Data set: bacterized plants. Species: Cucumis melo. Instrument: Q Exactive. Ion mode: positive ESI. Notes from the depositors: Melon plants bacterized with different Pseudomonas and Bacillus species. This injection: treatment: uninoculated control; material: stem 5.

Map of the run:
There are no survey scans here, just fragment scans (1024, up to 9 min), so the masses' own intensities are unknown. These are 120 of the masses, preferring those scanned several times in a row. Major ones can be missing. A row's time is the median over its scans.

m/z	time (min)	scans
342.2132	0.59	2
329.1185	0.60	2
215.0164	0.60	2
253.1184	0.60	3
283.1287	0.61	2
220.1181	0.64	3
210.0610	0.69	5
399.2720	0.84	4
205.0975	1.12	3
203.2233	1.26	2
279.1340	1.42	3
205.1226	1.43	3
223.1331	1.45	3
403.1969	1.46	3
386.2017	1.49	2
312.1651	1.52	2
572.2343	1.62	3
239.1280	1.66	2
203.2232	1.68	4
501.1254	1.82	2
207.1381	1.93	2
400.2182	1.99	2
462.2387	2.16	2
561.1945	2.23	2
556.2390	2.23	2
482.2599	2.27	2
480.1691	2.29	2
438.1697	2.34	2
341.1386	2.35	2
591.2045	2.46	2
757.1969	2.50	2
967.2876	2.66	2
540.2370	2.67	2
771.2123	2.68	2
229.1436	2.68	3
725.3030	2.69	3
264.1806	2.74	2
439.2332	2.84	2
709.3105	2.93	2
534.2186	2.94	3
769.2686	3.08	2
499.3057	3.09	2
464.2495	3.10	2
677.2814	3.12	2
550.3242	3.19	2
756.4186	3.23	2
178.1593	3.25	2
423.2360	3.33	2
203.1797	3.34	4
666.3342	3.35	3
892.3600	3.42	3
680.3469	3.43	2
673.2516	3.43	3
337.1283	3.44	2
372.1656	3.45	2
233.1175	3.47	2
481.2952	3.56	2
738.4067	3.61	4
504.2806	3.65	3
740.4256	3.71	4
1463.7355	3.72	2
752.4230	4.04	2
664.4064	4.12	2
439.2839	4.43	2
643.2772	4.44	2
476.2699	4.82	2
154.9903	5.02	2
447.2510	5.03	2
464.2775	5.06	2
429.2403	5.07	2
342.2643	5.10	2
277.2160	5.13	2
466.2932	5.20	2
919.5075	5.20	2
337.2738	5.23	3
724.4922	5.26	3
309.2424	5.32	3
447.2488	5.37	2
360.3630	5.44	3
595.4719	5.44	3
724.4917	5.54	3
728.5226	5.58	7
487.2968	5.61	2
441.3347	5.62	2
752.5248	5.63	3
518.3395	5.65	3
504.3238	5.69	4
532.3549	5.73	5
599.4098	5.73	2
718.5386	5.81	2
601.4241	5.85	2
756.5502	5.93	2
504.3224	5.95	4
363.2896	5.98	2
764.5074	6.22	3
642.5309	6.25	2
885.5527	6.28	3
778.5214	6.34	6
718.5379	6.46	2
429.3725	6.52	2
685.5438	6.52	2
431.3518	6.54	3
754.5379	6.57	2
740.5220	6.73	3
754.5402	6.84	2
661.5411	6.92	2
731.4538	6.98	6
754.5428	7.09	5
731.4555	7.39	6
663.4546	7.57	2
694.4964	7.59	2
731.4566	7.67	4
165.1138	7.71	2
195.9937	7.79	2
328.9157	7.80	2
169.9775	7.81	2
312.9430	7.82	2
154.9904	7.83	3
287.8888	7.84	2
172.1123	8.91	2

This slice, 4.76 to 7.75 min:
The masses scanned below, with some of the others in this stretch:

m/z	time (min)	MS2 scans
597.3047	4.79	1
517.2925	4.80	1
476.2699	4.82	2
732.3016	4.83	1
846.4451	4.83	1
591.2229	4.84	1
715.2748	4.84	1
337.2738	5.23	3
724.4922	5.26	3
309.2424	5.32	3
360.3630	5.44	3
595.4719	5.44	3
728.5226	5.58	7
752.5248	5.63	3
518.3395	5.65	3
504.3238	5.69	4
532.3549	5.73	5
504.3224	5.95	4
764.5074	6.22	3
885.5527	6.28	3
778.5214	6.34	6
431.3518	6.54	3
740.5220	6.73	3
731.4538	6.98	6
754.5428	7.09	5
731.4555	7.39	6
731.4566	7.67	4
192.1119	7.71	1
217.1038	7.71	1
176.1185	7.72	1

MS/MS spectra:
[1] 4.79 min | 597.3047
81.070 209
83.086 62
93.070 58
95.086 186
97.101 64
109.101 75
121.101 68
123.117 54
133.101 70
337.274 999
Tentatively the lipid LPI 18:2 (C27H49O12P, [M+H]+). (p = 0.66).
Peaks: 81.070 C6H9+ | 83.086 C6H11+ | 93.070 C7H9+ | 95.086 C7H11+ | 97.101 C7H13+ | 109.101 C8H13+ | 121.101 C9H13+ | 123.117 C9H15+ | 133.101 C10H13+ | 337.274 C21H37O3+

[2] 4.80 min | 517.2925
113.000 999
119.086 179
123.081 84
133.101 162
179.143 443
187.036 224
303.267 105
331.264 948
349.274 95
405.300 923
Best ion formula, uncertain: C26H46O8P+. (p = 0.67).
Peaks: 113.000 CH6O4P+ | 119.086 C9H11+ | 123.081 C8H11O+ | 133.101 C10H13+ | 179.143 C12H19O+ | 187.036 C4H12O6P+ | 331.264 C22H35O2+ loss of C4H11O6P | 349.274 C22H37O3+ loss of C4H9O5P | 405.300 C25H41O4+ loss of CH5O4P

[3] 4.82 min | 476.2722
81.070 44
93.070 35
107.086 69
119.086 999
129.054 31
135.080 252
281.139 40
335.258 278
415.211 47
By mass alone: 135.080 C9H11O+, 119.086 C9H11+, 107.086 C8H11+.

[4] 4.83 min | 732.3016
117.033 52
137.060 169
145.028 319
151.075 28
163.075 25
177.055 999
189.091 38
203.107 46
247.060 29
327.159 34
[M+NH4]+ of C40H42O12; best candidate, uncertain: COc1cc(C=CC(=O)OCC(Cc2ccc(O)c(OC)c2)C(COC(=O)C=Cc2ccc(O)c(OC)c2)Cc2ccc(O)c(OC)c2)ccc1O. (p = 0.65).
Peaks: 117.033 C8H5O+ | 137.060 C8H9O2+ | 145.028 C9H5O2+ | 177.055 C10H9O3+ | 203.107 C13H15O2+
Possible structures for C40H42O12 [M+NH4]+ (probability): COc1cc(C=CC(=O)OCC(Cc2ccc(O)c(OC)c2)C(COC(=O)C=Cc2ccc(O)c(OC)c2)Cc2ccc(O)c(OC)c2)ccc1O (0.65) | COc1ccc(C=CC(=O)OCC(Cc2ccc(O)c(OC)c2)C(COC(=O)C=Cc2ccc(O)c(OC)c2)Cc2ccc(O)c(OC)c2)cc1O (0.07) | something else (0.28)

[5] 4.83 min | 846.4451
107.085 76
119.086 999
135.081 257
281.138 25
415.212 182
By mass alone: 135.081 C9H11O+, 119.086 C9H11+, 107.085 C8H11+.

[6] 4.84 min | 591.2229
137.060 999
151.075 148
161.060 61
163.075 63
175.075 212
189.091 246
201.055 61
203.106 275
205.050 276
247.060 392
Candidate ion formulas, none certain: C33H35O10+, score 0.81. The first would be C33H34O10 as [M+H]+. If C33H35O10+: assigned product ions: 247.060 C13H11O5+, 205.050 C11H9O4+, 203.106 C13H15O2+, 201.055 C12H9O3+, 189.091 C12H13O2+, 175.075 C11H11O2+, 163.075 C10H11O2+, 161.060 C10H9O2+, 151.075 C9H11O2+, 137.060 C8H9O2+.

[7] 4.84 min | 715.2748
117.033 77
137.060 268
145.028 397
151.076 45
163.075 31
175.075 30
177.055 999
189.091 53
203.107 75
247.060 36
Comes out with scan 4, and the two masses fit one molecule, C40H42O12, as [M+NH4]+ there and [M+H]+ here. So this ion is probably C40H43O12+.
Peaks: 117.033 C8H5O+ | 137.060 C8H9O2+ | 145.028 C9H5O2+ | 151.076 C9H11O2+ | 177.055 C10H9O3+ | 189.091 C12H13O2+ | 203.107 C13H15O2+

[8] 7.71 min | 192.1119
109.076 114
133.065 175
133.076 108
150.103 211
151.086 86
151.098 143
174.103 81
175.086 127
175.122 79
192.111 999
Neutral losses: NH3 to 175.086. By mass alone: 174.103 C10H12N3+, 151.098 C7H11N4+, 151.086 C8H11N2O+, 150.103 C8H12N3+, 133.076 C8H9N2+, 109.076 C6H9N2+.

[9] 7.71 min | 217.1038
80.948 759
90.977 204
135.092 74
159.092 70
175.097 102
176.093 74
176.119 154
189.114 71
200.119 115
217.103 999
No annotation.

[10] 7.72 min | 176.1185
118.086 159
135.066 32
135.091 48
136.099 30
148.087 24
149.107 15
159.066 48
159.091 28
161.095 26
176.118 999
Ion formula C10H14N3+; adduct and structure open.

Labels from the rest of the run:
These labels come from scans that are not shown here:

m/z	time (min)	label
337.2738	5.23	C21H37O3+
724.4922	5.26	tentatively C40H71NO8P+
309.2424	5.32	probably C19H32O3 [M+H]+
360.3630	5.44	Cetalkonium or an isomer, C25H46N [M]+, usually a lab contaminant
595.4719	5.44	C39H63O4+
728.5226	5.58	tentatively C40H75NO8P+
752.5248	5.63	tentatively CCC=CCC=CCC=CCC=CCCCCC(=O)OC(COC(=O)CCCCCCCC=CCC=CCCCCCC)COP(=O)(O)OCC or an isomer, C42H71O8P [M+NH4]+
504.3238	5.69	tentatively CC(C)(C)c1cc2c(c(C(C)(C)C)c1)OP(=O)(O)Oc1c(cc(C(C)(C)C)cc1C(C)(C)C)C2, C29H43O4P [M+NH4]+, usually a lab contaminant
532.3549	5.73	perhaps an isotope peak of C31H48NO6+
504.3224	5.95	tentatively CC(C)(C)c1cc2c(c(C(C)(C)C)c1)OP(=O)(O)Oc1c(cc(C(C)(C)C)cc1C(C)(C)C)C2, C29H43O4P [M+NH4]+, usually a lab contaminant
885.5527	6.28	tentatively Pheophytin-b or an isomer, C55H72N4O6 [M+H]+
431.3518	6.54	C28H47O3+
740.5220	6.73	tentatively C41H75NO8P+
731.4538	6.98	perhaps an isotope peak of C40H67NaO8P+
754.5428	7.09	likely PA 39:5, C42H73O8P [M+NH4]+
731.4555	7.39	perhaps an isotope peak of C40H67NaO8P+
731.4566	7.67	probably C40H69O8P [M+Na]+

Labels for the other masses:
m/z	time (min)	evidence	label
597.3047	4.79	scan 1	tentatively LPI 18:2, C27H49O12P [M+H]+
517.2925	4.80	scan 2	tentatively C26H46O8P+
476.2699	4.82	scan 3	not assigned
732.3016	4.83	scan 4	tentatively COc1cc(C=CC(=O)OCC(Cc2ccc(O)c(OC)c2)C(COC(=O)C=Cc2ccc(O)c(OC)c2)Cc2ccc(O)c(OC)c2)ccc1O, C40H42O12 [M+NH4]+
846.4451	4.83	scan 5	not assigned
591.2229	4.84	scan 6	not assigned
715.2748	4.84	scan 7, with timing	probably [M+H]+ of the molecule that gives 732.3016 (C40H42O12)
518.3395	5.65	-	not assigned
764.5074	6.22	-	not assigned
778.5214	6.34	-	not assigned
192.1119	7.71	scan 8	not assigned
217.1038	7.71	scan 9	not assigned
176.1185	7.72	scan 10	probably C10H14N3+

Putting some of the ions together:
- At 4.83 min, 2 masses probably come from one molecule, tentatively COc1cc(C=CC(=O)OCC(Cc2ccc(O)c(OC)c2)C(COC(=O)C=Cc2ccc(O)c(OC)c2)Cc2ccc(O)c(OC)c2)ccc1O (C40H42O12): 732.3016 [M+NH4]+ and 715.2748 [M+H]+.